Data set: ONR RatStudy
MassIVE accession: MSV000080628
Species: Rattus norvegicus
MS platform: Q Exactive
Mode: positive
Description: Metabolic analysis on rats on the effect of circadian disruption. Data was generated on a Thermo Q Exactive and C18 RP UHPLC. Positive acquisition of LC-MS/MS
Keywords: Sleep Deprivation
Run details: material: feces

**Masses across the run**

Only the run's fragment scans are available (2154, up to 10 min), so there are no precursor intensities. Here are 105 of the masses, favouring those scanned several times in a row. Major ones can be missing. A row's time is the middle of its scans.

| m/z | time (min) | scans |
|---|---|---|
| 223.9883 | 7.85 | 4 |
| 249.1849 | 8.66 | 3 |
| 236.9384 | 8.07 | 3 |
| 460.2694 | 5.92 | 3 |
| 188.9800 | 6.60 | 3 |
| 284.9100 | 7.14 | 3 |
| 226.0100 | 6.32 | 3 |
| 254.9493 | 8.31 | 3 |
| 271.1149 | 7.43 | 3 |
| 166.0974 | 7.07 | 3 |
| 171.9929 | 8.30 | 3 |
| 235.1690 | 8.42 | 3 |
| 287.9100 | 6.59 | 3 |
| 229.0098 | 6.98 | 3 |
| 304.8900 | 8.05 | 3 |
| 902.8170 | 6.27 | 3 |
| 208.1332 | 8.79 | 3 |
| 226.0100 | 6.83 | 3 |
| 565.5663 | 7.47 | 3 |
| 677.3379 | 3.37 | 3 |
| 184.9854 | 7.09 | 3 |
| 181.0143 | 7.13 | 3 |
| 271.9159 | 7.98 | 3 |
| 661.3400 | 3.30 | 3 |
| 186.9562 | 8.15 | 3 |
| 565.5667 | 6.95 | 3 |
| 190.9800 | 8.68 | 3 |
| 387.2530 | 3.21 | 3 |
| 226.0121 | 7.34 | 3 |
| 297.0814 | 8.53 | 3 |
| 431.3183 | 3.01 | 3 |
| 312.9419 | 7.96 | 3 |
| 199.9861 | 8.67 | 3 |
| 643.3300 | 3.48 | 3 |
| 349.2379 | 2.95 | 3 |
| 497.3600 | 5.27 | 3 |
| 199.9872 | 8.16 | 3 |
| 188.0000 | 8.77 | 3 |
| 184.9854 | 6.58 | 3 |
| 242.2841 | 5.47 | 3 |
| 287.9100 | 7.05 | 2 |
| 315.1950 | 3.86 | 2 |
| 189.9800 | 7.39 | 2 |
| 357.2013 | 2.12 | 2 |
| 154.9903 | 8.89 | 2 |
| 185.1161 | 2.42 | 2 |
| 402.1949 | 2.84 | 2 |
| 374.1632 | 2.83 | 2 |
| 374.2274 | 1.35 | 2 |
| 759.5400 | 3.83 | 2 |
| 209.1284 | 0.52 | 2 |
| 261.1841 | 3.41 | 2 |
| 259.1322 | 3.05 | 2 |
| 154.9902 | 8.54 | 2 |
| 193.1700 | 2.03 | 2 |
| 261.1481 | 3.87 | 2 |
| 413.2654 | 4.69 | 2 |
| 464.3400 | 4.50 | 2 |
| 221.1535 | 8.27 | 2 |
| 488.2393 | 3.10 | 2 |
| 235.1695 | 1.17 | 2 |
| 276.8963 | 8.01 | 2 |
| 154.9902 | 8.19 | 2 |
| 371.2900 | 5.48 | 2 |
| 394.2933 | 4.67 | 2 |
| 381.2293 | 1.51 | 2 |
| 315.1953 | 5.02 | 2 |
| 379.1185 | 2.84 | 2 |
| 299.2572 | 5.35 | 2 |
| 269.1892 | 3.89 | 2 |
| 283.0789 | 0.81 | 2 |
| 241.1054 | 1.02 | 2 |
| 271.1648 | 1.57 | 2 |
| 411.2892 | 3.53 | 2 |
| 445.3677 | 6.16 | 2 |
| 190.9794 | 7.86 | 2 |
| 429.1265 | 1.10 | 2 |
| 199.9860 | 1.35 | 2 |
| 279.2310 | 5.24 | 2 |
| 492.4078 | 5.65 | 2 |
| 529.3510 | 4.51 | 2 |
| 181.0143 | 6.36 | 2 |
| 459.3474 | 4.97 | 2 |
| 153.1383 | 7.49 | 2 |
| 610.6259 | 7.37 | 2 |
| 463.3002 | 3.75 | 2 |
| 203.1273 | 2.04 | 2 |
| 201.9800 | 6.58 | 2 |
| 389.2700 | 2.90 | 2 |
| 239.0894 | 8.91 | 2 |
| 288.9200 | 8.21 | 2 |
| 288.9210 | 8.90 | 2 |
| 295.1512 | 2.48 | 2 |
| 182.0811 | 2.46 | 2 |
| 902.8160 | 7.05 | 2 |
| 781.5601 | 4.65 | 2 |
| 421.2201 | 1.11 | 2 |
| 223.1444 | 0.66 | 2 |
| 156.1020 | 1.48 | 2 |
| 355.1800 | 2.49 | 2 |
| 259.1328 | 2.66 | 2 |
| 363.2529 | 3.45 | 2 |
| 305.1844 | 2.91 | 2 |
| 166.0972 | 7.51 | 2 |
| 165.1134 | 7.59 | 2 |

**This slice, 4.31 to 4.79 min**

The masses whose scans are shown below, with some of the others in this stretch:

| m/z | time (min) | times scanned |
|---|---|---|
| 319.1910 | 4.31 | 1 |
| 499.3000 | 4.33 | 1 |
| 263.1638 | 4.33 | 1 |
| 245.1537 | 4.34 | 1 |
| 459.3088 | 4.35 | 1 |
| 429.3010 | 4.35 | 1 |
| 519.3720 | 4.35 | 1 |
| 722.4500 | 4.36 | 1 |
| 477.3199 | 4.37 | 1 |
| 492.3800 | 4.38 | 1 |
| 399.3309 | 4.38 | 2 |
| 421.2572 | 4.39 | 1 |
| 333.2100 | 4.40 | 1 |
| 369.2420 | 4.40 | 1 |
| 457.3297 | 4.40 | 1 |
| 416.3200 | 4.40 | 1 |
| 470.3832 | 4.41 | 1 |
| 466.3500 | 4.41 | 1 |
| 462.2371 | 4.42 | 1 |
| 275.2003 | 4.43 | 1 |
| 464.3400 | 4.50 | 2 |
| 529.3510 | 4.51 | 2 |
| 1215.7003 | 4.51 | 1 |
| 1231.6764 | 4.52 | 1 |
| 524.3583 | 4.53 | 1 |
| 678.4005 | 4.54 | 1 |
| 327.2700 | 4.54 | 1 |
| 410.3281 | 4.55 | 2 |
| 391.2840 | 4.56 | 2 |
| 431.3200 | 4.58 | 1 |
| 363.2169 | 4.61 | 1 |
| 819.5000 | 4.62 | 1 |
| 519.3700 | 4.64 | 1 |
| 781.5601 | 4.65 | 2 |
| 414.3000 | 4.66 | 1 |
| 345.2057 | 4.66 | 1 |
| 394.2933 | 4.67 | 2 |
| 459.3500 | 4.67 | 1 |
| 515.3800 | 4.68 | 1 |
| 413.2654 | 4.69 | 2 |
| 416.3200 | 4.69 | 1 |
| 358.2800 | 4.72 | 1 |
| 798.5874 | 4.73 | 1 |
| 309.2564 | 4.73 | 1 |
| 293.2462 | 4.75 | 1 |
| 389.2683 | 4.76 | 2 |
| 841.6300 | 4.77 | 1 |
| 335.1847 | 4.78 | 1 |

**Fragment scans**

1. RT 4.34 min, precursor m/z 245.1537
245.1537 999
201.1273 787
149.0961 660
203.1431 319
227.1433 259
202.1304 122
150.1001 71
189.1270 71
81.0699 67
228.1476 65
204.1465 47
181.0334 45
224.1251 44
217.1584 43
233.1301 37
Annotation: Ion formula C16H21O2+; adduct and structure open. Likely class: Benzopyrans.
Annotated peaks:
m/z 81.0699 C6H9+
m/z 149.0961 C10H13O+ (loss of C6H8O)
m/z 189.1270 C13H17O+ (loss of C3H4O)
m/z 201.1273 C14H17O+ (loss of C2H4O)
m/z 203.1431 C14H19O+ (loss of C2H2O)
m/z 217.1584 C15H21O+ (loss of CO)
m/z 227.1433 C16H19O+ (loss of H2O)
m/z 245.1537 C16H21O2+ (precursor)

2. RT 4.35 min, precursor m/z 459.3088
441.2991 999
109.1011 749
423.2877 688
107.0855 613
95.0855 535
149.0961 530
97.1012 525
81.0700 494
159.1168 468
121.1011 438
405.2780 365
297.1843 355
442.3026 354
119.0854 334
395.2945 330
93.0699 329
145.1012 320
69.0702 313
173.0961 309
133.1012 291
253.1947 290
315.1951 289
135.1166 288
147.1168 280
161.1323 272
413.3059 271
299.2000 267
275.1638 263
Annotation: Ion formula C28H43O5+; adduct and structure open.
Annotated peaks:
m/z 69.0702 C5H9+
m/z 81.0700 C6H9+
m/z 93.0699 C7H9+
m/z 95.0855 C7H11+
m/z 97.1012 C7H13+
m/z 107.0855 C8H11+
m/z 109.1011 C8H13+
m/z 119.0854 C9H11+
m/z 135.1166 C10H15+
m/z 145.1012 C11H13+
m/z 147.1168 C11H15+
m/z 149.0961 C10H13O+
m/z 159.1168 C12H15+
m/z 161.1323 C12H17+
m/z 173.0961 C12H13O+
m/z 253.1947 C19H25+
m/z 275.1638 C17H23O3+
m/z 297.1843 C20H25O2+
m/z 299.2000 C20H27O2+
m/z 315.1951 C20H27O3+
m/z 395.2945 C27H39O2+ (loss of CH2O2 + H2O)
m/z 405.2780 C28H37O2+ (loss of 3 H2O)
m/z 413.3059 C27H41O3+ (loss of CH2O2)
m/z 423.2877 C28H39O3+ (loss of 2 H2O)
m/z 441.2991 C28H41O4+ (loss of H2O)

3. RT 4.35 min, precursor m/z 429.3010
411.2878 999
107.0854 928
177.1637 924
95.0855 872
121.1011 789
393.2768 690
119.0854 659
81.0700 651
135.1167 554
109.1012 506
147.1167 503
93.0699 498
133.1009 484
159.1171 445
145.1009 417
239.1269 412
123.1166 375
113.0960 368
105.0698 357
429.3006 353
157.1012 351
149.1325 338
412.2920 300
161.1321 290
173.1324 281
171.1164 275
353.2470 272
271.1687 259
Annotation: Ion formula C27H41O4+; adduct and structure open.
Annotated peaks:
m/z 81.0700 C6H9+
m/z 93.0699 C7H9+
m/z 95.0855 C7H11+
m/z 105.0698 C8H9+
m/z 107.0854 C8H11+
m/z 109.1012 C8H13+
m/z 113.0960 C7H13O+
m/z 119.0854 C9H11+
m/z 123.1166 C9H15+
m/z 135.1167 C10H15+
m/z 145.1009 C11H13+
m/z 147.1167 C11H15+
m/z 149.1325 C11H17+
m/z 157.1012 C12H13+
m/z 159.1171 C12H15+
m/z 161.1321 C12H17+
m/z 171.1164 C13H15+
m/z 173.1324 C13H17+
m/z 177.1637 C13H21+
m/z 239.1269 C13H19O4+
m/z 271.1687 C18H23O2+
m/z 353.2470 C24H33O2+ (loss of C3H8O2)
m/z 393.2768 C27H37O2+ (loss of 2 H2O)
m/z 411.2878 C27H39O3+ (loss of H2O)
m/z 429.3006 C27H41O4+ (precursor)

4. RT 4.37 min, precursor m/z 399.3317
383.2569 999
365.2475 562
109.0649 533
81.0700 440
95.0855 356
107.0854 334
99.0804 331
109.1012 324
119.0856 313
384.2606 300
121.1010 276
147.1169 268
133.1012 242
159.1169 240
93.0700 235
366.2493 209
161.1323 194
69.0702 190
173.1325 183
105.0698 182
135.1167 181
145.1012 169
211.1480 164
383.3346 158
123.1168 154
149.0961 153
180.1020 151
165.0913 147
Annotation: Fragments with one fitting formula: 173.1325 C13H17+, 161.1323 C12H17+, 159.1169 C12H15+, 147.1169 C11H15+, 145.1012 C11H13+, 135.1167 C10H15+, 123.1168 C9H15+, 119.0856 C9H11+, 109.1012 C8H13+, 107.0854 C8H11+, 105.0698 C8H9+, 95.0855 C7H11+, 93.0700 C7H9+, 81.0700 C6H9+, 69.0702 C5H9+.

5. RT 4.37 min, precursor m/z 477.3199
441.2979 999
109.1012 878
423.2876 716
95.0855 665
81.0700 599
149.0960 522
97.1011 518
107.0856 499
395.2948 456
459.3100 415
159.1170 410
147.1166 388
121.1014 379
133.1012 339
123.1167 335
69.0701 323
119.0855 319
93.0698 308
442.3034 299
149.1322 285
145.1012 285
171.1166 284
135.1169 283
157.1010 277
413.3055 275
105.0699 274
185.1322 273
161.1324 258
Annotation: Ion formula C28H45O6+; adduct and structure open.
Annotated peaks:
m/z 69.0701 C5H9+
m/z 81.0700 C6H9+
m/z 93.0698 C7H9+
m/z 95.0855 C7H11+
m/z 97.1011 C7H13+
m/z 105.0699 C8H9+
m/z 107.0856 C8H11+
m/z 109.1012 C8H13+
m/z 119.0855 C9H11+
m/z 123.1167 C9H15+
m/z 135.1169 C10H15+
m/z 145.1012 C11H13+
m/z 147.1166 C11H15+
m/z 149.0960 C10H13O+
m/z 149.1322 C11H17+
m/z 157.1010 C12H13+
m/z 159.1170 C12H15+
m/z 161.1324 C12H17+
m/z 171.1166 C13H15+
m/z 185.1322 C14H17+
m/z 395.2948 C27H39O2+
m/z 413.3055 C27H41O3+ (loss of CH2O2 + H2O)
m/z 423.2876 C28H39O3+ (loss of 3 H2O)
m/z 441.2979 C28H41O4+ (loss of 2 H2O)
m/z 459.3100 C28H43O5+ (loss of H2O)

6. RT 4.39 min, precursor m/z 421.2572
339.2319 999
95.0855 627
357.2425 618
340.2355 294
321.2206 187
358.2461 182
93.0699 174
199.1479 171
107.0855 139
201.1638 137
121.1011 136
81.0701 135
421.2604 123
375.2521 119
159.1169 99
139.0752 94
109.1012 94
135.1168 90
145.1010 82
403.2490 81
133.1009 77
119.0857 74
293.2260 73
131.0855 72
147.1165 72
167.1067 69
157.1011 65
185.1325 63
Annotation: Ion formula C24H37O6+; adduct and structure open. Likely class: Steroids and steroid derivatives.
Annotated peaks:
m/z 81.0701 C6H9+
m/z 93.0699 C7H9+
m/z 95.0855 C7H11+
m/z 107.0855 C8H11+
m/z 109.1012 C8H13+
m/z 119.0857 C9H11+
m/z 131.0855 C10H11+
m/z 135.1168 C10H15+
m/z 139.0752 C8H11O2+
m/z 145.1010 C11H13+
m/z 147.1165 C11H15+
m/z 157.1011 C12H13+
m/z 159.1169 C12H15+
m/z 167.1067 C10H15O2+
m/z 185.1325 C14H17+
m/z 199.1479 C15H19+
m/z 201.1638 C15H21+
m/z 293.2260 C22H29+
m/z 321.2206 C23H29O+
m/z 339.2319 C23H31O2+
m/z 357.2425 C23H33O3+ (loss of CH2O2 + H2O)
m/z 375.2521 C23H35O4+ (loss of CH2O2)
m/z 403.2490 C24H35O5+ (loss of H2O)
m/z 421.2604 C24H37O6+ (precursor)

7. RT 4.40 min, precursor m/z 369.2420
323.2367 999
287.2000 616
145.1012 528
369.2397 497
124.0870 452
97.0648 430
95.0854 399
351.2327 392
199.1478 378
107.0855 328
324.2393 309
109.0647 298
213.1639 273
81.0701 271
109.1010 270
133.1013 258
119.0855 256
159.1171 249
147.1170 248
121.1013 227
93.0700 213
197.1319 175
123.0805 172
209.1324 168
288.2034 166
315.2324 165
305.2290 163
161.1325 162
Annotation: Ion formula C24H33O3+; adduct and structure open. Likely class: Steroids and steroid derivatives.
Annotated peaks:
m/z 81.0701 C6H9+
m/z 93.0700 C7H9+
m/z 95.0854 C7H11+
m/z 97.0648 C6H9O+
m/z 107.0855 C8H11+
m/z 109.0647 C7H9O+
m/z 109.1010 C8H13+
m/z 119.0855 C9H11+
m/z 123.0805 C8H11O+
m/z 145.1012 C11H13+
m/z 147.1170 C11H15+
m/z 159.1171 C12H15+
m/z 161.1325 C12H17+
m/z 197.1319 C15H17+
m/z 199.1478 C15H19+
m/z 209.1324 C16H17+
m/z 213.1639 C16H21+
m/z 287.2000 C19H27O2+ (loss of C5H6O)
m/z 315.2324 C21H31O2+ (loss of C3H2O)
m/z 323.2367 C23H31O+ (loss of CH2O2)
m/z 351.2327 C24H31O2+ (loss of H2O)
m/z 369.2397 C24H33O3+ (precursor)

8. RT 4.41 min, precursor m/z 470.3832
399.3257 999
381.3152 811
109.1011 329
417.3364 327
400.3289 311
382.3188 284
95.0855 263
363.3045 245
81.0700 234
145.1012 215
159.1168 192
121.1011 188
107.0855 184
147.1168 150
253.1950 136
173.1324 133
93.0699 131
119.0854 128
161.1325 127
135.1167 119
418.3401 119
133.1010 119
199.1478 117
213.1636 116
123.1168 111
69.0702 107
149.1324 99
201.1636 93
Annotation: Likely formula C27H48O5 ([M+NH4]+, ion C27H52NO5+).
Annotated peaks:
m/z 69.0702 C5H9+
m/z 81.0700 C6H9+
m/z 93.0699 C7H9+
m/z 95.0855 C7H11+
m/z 107.0855 C8H11+
m/z 109.1011 C8H13+
m/z 119.0854 C9H11+
m/z 123.1168 C9H15+
m/z 135.1167 C10H15+
m/z 145.1012 C11H13+
m/z 147.1168 C11H15+
m/z 149.1324 C11H17+
m/z 159.1168 C12H15+
m/z 161.1325 C12H17+
m/z 173.1324 C13H17+
m/z 199.1478 C15H19+
m/z 201.1636 C15H21+
m/z 213.1636 C16H21+
m/z 253.1950 C19H25+
m/z 381.3152 C27H41O+
m/z 399.3257 C27H43O2+
m/z 417.3364 C27H45O3+ (loss of 2 H2O + NH3)
Structure candidates for C27H48O5 [M+NH4]+, most likely first:
5beta-Bufol, CC(CCCC(C)(O)CO)C1CCC2C3C(O)CC4CC(O)CCC4(C)C3CC(O)C12C: 14%
5b-Cholestane-3a,7a,12a,24,25-pentol, CC(CCC(O)C(C)(C)O)C1CCC2C3C(O)CC4CC(O)CCC4(C)C3CC(O)C12C: 8%
5b-Cholestane-3a,7a,12a,23R,25-pentol, CC(CC(O)CC(C)(C)O)C1CCC2C3C(O)CC4CC(O)CCC4(C)C3CC(O)C12C: 5%
5beta-cholestane-3alpha,7alpha,12alpha,24,26-pentol, CC(CO)C(O)CCC(C)C1CCC2C3C(O)CC4CC(O)CCC4(C)C3CC(O)C12C: 4%
other: 69%

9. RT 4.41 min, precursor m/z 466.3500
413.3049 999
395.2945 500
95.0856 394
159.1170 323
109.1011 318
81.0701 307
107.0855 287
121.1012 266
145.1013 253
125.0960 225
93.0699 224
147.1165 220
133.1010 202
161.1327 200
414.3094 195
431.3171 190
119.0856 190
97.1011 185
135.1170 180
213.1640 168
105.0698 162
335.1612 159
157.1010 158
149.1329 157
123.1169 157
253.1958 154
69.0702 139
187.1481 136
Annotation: Formula C27H44O5 ([M+NH4]+), rings plus double bonds: 6. No structure assigned.
Annotated peaks:
m/z 69.0702 C5H9+
m/z 81.0701 C6H9+
m/z 93.0699 C7H9+
m/z 95.0856 C7H11+
m/z 97.1011 C7H13+
m/z 105.0698 C8H9+
m/z 107.0855 C8H11+
m/z 109.1011 C8H13+
m/z 119.0856 C9H11+
m/z 123.1169 C9H15+
m/z 125.0960 C8H13O+
m/z 135.1170 C10H15+
m/z 145.1013 C11H13+
m/z 147.1165 C11H15+
m/z 149.1329 C11H17+
m/z 157.1010 C12H13+
m/z 159.1170 C12H15+
m/z 161.1327 C12H17+
m/z 187.1481 C14H19+
m/z 213.1640 C16H21+
m/z 253.1958 C19H25+
m/z 395.2945 C27H39O2+
m/z 413.3049 C27H41O3+ (loss of 2 H2O + NH3)
m/z 431.3171 C27H43O4+ (loss of H2O + NH3)

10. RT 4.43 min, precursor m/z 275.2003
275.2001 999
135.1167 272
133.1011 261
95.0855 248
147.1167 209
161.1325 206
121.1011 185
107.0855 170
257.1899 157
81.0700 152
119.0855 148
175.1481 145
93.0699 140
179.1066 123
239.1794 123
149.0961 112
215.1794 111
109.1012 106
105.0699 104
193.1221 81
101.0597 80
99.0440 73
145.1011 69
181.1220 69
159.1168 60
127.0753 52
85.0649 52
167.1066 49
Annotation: Ion formula C18H27O2+; adduct and structure open.
Annotated peaks:
m/z 81.0700 C6H9+
m/z 85.0649 C5H9O+
m/z 93.0699 C7H9+
m/z 95.0855 C7H11+
m/z 99.0440 C5H7O2+
m/z 101.0597 C5H9O2+
m/z 105.0699 C8H9+
m/z 107.0855 C8H11+
m/z 109.1012 C8H13+
m/z 119.0855 C9H11+
m/z 127.0753 C7H11O2+
m/z 135.1167 C10H15+
m/z 145.1011 C11H13+
m/z 147.1167 C11H15+
m/z 149.0961 C10H13O+
m/z 159.1168 C12H15+
m/z 161.1325 C12H17+
m/z 167.1066 C10H15O2+
m/z 175.1481 C13H19+
m/z 179.1066 C11H15O2+ (loss of C7H12)
m/z 181.1220 C11H17O2+ (loss of C7H10)
m/z 193.1221 C12H17O2+ (loss of C6H10)
m/z 215.1794 C16H23+ (loss of C2H4O2)
m/z 239.1794 C18H23+ (loss of 2 H2O)
m/z 257.1899 C18H25O+ (loss of H2O)
m/z 275.2001 C18H27O2+ (precursor)

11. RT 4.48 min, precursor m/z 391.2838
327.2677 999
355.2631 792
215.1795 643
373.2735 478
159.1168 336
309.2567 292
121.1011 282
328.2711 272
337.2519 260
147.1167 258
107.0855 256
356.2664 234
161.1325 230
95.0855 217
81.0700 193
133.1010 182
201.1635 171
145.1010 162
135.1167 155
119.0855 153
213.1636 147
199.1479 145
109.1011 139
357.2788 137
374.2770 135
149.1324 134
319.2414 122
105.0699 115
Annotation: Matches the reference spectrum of 12-Ketolithocholic acid. Formula C24H38O4, ion [M+H]+, structure CC(CCC(=O)O)C1CCC2C3CCC4CC(O)CCC4(C)C3CC(=O)C12C.
Annotated peaks:
m/z 95.0855 C7H11+
m/z 105.0699 C8H9+
m/z 107.0855 C8H11+
m/z 109.1011 C8H13+
m/z 119.0855 C9H11+
m/z 135.1167 C10H15+
m/z 145.1010 C11H13+
m/z 147.1167 C11H15+
m/z 149.1324 C11H17+
m/z 159.1168 C12H15+
m/z 161.1325 C12H17+
m/z 199.1479 C15H19+
m/z 201.1635 C15H21+
m/z 213.1636 C16H21+
m/z 215.1795 C16H23+
m/z 309.2567 C23H33+
m/z 319.2414 C24H31+
m/z 327.2677 C23H35O+ (loss of CH2O2 + H2O)
m/z 337.2519 C24H33O+ (loss of 3 H2O)
m/z 355.2631 C24H35O2+ (loss of 2 H2O)
m/z 373.2735 C24H37O3+ (loss of H2O)

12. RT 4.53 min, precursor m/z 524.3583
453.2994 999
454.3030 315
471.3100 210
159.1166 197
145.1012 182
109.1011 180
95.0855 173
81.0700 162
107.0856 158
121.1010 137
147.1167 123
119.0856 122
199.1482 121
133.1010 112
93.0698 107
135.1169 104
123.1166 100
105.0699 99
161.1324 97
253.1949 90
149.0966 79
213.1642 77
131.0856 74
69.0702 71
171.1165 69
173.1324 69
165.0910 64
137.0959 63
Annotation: Likely formula C29H46O7 ([M+NH4]+, ion C29H50NO7+). Likely class: Steroids and steroid derivatives.
Annotated peaks:
m/z 69.0702 C5H9+
m/z 81.0700 C6H9+
m/z 93.0698 C7H9+
m/z 95.0855 C7H11+
m/z 105.0699 C8H9+
m/z 107.0856 C8H11+
m/z 109.1011 C8H13+
m/z 119.0856 C9H11+
m/z 123.1166 C9H15+
m/z 131.0856 C10H11+
m/z 135.1169 C10H15+
m/z 137.0959 C9H13O+
m/z 145.1012 C11H13+
m/z 147.1167 C11H15+
m/z 149.0966 C10H13O+
m/z 159.1166 C12H15+
m/z 161.1324 C12H17+
m/z 165.0910 C10H13O2+
m/z 171.1165 C13H15+
m/z 173.1324 C13H17+
m/z 199.1482 C15H19+
m/z 213.1642 C16H21+
m/z 253.1949 C19H25+
m/z 453.2994 C29H41O4+
m/z 471.3100 C29H43O5+ (loss of 2 H2O + NH3)

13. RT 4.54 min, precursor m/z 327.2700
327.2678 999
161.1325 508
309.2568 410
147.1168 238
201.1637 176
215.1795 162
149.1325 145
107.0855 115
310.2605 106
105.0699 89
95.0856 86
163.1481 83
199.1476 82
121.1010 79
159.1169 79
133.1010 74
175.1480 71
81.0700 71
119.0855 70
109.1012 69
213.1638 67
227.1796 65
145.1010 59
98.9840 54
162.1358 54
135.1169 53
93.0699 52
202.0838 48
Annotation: Ion formula C23H35O+; adduct and structure open.
Annotated peaks:
m/z 81.0700 C6H9+
m/z 93.0699 C7H9+
m/z 95.0856 C7H11+
m/z 105.0699 C8H9+
m/z 107.0855 C8H11+
m/z 109.1012 C8H13+
m/z 119.0855 C9H11+
m/z 135.1169 C10H15+
m/z 145.1010 C11H13+
m/z 147.1168 C11H15+
m/z 149.1325 C11H17+
m/z 159.1169 C12H15+
m/z 161.1325 C12H17+
m/z 163.1481 C12H19+
m/z 175.1480 C13H19+
m/z 199.1476 C15H19+
m/z 201.1637 C15H21+
m/z 213.1638 C16H21+
m/z 215.1795 C16H23+
m/z 227.1796 C17H23+
m/z 309.2568 C23H33+ (loss of H2O)
m/z 327.2678 C23H35O+ (precursor)
Structure candidates for C23H34O [M+H]+, most likely first:
C=C1C=CCC23CCC4C(CCC5CC(O)CCC54C)C2CCC13: 7%
C#CC(C)C1CCC2C3CC=C4CC(O)CCC4(C)C3CCC12C: 6%
CC1CC(O)CC2CCC3=C4CCC5CCCCC5C4=CCC3C12: 3%
other: 84%

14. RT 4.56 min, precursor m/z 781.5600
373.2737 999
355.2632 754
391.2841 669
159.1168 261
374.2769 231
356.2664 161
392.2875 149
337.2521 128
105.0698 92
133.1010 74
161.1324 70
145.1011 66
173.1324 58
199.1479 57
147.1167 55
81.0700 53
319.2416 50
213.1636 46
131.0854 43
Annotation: Ion formula C48H77O8+; adduct and structure open. Likely class: Steroids and steroid derivatives.
Annotated peaks:
m/z 81.0700 C6H9+
m/z 105.0698 C8H9+
m/z 131.0854 C10H11+
m/z 145.1011 C11H13+
m/z 147.1167 C11H15+
m/z 159.1168 C12H15+
m/z 161.1324 C12H17+
m/z 173.1324 C13H17+
m/z 199.1479 C15H19+
m/z 213.1636 C16H21+
m/z 319.2416 C24H31+
m/z 337.2521 C24H33O+
m/z 355.2632 C24H35O2+
m/z 373.2737 C24H37O3+
m/z 391.2841 C24H39O4+

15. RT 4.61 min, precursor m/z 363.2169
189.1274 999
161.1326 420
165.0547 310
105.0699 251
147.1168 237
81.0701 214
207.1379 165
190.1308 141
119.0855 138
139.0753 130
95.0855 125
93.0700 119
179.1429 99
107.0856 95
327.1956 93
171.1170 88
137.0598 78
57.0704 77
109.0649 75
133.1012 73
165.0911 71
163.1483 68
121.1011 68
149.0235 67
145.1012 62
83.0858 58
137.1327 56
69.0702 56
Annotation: Likely formula C21H30O5 ([M+H]+, ion C21H31O5+).
Annotated peaks:
m/z 57.0704 C4H9+
m/z 69.0702 C5H9+
m/z 81.0701 C6H9+
m/z 83.0858 C6H11+
m/z 93.0700 C7H9+
m/z 95.0855 C7H11+
m/z 105.0699 C8H9+
m/z 107.0856 C8H11+
m/z 109.0649 C7H9O+
m/z 119.0855 C9H11+
m/z 137.0598 C8H9O2+
m/z 137.1327 C10H17+
m/z 139.0753 C8H11O2+
m/z 145.1012 C11H13+
m/z 147.1168 C11H15+
m/z 149.0235 C8H5O3+
m/z 161.1326 C12H17+
m/z 163.1483 C12H19+
m/z 165.0547 C9H9O3+
m/z 165.0911 C10H13O2+
m/z 171.1170 C13H15+
m/z 179.1429 C12H19O+
m/z 189.1274 C13H17O+
m/z 207.1379 C13H19O2+
m/z 327.1956 C21H27O3+ (loss of 2 H2O)

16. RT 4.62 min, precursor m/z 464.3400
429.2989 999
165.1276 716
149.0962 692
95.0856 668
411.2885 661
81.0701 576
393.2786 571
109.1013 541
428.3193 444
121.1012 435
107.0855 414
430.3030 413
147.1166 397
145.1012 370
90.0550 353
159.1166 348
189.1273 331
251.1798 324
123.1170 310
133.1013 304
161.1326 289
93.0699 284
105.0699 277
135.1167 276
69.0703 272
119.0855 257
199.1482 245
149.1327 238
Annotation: Tentative composition C27H46NO5+. Another ion of the same compound would help confirm this.
Annotated peaks:
m/z 69.0703 C5H9+
m/z 81.0701 C6H9+
m/z 90.0550 C3H8NO2+
m/z 93.0699 C7H9+
m/z 95.0856 C7H11+
m/z 105.0699 C8H9+
m/z 107.0855 C8H11+
m/z 109.1013 C8H13+
m/z 119.0855 C9H11+
m/z 123.1170 C9H15+
m/z 135.1167 C10H15+
m/z 145.1012 C11H13+
m/z 147.1166 C11H15+
m/z 149.0962 C10H13O+
m/z 149.1327 C11H17+
m/z 159.1166 C12H15+
m/z 161.1326 C12H17+
m/z 165.1276 C11H17O+
m/z 189.1273 C13H17O+
m/z 199.1482 C15H19+
m/z 251.1798 C19H23+
m/z 393.2786 C27H37O2+
m/z 411.2885 C27H39O3+ (loss of 2 H2O + NH3)
m/z 429.2989 C27H41O4+ (loss of H2O + NH3)

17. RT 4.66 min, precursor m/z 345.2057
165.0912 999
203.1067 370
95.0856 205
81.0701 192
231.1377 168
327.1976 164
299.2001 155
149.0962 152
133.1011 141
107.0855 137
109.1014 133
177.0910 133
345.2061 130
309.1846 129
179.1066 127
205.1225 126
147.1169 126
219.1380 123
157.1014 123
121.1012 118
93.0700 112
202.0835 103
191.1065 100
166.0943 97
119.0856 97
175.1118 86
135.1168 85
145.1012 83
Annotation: Comes out with scan 15, and the two masses fit one molecule, C21H30O5, as [M+H]+ there and [M+H-H2O]+ here. That would make the ion C21H29O4+.
Annotated peaks:
m/z 81.0701 C6H9+
m/z 93.0700 C7H9+
m/z 95.0856 C7H11+
m/z 107.0855 C8H11+
m/z 109.1014 C8H13+
m/z 119.0856 C9H11+
m/z 135.1168 C10H15+
m/z 145.1012 C11H13+
m/z 147.1169 C11H15+
m/z 149.0962 C10H13O+
m/z 157.1014 C12H13+
m/z 165.0912 C10H13O2+
m/z 175.1118 C12H15O+
m/z 177.0910 C11H13O2+
m/z 179.1066 C11H15O2+
m/z 191.1065 C12H15O2+
m/z 203.1067 C13H15O2+
m/z 205.1225 C13H17O2+
m/z 219.1380 C14H19O2+
m/z 231.1377 C15H19O2+
m/z 299.2001 C20H27O2+ (loss of CH2O2)
m/z 309.1846 C21H25O2+ (loss of 2 H2O)
m/z 345.2061 C21H29O4+ (precursor)

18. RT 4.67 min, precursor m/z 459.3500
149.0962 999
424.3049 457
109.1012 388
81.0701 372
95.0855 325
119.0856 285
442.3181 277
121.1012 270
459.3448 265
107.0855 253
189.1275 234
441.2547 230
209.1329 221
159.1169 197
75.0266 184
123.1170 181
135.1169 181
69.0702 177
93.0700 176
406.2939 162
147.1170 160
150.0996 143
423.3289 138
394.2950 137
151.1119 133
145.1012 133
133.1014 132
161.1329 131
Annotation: Losses from the precursor: 2 H2O to 423.3289. Fragments with one fitting formula: 161.1329 C12H17+, 159.1169 C12H15+, 151.1119 C10H15O+, 147.1170 C11H15+, 145.1012 C11H13+, 135.1169 C10H15+, 123.1170 C9H15+, 119.0856 C9H11+, 109.1012 C8H13+, 107.0855 C8H11+, 95.0855 C7H11+, 93.0700 C7H9+, 81.0701 C6H9+, 69.0702 C5H9+.

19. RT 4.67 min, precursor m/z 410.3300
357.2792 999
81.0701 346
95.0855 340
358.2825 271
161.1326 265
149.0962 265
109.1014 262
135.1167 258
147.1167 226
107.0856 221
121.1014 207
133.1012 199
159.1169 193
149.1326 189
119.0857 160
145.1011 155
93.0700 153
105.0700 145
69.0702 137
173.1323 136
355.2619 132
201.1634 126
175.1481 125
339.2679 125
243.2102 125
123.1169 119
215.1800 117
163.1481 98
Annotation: Fragments with one fitting formula: 173.1323 C13H17+, 163.1481 C12H19+, 161.1326 C12H17+, 159.1169 C12H15+, 149.1326 C11H17+, 147.1167 C11H15+, 145.1011 C11H13+, 135.1167 C10H15+, 123.1169 C9H15+, 119.0857 C9H11+, 109.1014 C8H13+, 107.0856 C8H11+, 105.0700 C8H9+, 95.0855 C7H11+, 93.0700 C7H9+, 81.0701 C6H9+, 69.0702 C5H9+.

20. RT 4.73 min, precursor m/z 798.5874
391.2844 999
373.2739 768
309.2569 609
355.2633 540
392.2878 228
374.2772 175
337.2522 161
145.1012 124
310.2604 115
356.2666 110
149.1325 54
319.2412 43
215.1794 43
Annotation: [2M+NH4]+ of C24H38O4; probably 12-Ketolithocholic acid, CC(CCC(=O)O)C1CCC2C3CCC4CC(O)CCC4(C)C3CC(=O)C12C or a near isomer. Another ion of the same compound would help confirm this.
Annotated peaks:
m/z 145.1012 C11H13+
m/z 149.1325 C11H17+
m/z 215.1794 C16H23+
m/z 309.2569 C23H33+
m/z 319.2412 C24H31+
m/z 337.2522 C24H33O+
m/z 355.2633 C24H35O2+
m/z 373.2739 C24H37O3+
m/z 391.2844 C24H39O4+

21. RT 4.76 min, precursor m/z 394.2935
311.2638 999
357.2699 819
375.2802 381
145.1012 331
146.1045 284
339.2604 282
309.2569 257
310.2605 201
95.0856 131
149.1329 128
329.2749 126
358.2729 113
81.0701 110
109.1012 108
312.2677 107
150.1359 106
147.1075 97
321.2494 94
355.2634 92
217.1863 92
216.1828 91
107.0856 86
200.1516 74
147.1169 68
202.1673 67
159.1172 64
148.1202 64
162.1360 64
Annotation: Fragments with one fitting formula: 159.1172 C12H15+, 149.1329 C11H17+, 147.1169 C11H15+, 145.1012 C11H13+, 109.1012 C8H13+, 107.0856 C8H11+, 95.0856 C7H11+, 81.0701 C6H9+.

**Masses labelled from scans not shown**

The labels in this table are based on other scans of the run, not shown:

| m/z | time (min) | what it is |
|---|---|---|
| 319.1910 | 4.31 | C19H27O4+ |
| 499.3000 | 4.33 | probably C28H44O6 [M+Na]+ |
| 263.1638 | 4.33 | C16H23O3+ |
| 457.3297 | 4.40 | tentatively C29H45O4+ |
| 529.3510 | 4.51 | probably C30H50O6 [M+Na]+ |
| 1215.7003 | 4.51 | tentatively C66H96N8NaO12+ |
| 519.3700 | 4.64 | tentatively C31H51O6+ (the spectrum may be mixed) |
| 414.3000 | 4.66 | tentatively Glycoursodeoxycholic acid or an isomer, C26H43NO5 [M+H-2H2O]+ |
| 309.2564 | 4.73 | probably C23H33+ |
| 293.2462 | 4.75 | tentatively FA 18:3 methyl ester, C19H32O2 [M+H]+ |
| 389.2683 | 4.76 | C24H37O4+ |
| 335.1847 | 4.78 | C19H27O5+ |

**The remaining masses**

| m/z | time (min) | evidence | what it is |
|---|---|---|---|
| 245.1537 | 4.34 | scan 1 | C16H21O2+ |
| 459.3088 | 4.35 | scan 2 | C28H43O5+ |
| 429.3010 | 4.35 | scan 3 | C27H41O4+ |
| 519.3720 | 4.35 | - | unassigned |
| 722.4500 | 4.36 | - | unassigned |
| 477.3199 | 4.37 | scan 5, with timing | probably [M+H]+ of the molecule that gives 499.3000 (C28H44O6) |
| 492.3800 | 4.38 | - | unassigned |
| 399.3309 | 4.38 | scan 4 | unassigned |
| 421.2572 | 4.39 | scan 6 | C24H37O6+ |
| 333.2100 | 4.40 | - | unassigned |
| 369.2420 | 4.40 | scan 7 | C24H33O3+ |
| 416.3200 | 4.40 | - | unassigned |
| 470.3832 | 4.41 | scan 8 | probably C27H48O5 [M+NH4]+ |
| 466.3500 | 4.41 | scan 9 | probably C27H44O5 [M+NH4]+ |
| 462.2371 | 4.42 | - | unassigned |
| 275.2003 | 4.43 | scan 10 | C18H27O2+ |
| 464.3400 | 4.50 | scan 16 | tentatively C27H46NO5+ |
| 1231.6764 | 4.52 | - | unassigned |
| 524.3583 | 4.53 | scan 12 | probably C29H46O7 [M+NH4]+ |
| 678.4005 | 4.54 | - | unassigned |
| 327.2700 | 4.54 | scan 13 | C23H35O+ |
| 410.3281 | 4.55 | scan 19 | unassigned |
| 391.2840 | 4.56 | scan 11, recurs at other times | putatively 12-Ketolithocholic acid, C24H38O4 [M+H]+ (perhaps background, or a peak's tail) |
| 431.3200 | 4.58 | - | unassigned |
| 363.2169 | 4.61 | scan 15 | probably C21H30O5 [M+H]+ |
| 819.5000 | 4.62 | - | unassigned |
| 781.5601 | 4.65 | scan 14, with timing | probably [2M+H]+ of the molecule that gives 798.5874 (likely 12-Ketolithocholic acid or an isomer) |
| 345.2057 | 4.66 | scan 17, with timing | probably [M+H-H2O]+ of the molecule that gives 363.2169 (C21H30O5) |
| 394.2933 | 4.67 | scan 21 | unassigned |
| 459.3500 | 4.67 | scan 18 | unassigned |
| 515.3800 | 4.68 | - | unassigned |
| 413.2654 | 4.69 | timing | probably [M+Na]+ of the molecule that gives 798.5874 (likely 12-Ketolithocholic acid or an isomer) |
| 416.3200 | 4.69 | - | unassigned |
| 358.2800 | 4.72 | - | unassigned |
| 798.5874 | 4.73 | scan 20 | likely 12-Ketolithocholic acid or an isomer, C24H38O4 [2M+NH4]+ |
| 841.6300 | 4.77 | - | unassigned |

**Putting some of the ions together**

- At 4.33 min, 2 masses probably come from one molecule, C28H44O6: 499.3000 [M+Na]+ and 477.3199 [M+H]+.
- At 4.61 min, 2 masses probably come from one molecule, C21H30O5: 363.2169 [M+H]+ and 345.2057 [M+H-H2O]+.
- At 4.73 min, 3 masses probably come from one molecule, likely 12-Ketolithocholic acid or an isomer (C24H38O4): 798.5874 [2M+NH4]+, 413.2654 [M+Na]+ and 781.5601 [2M+H]+.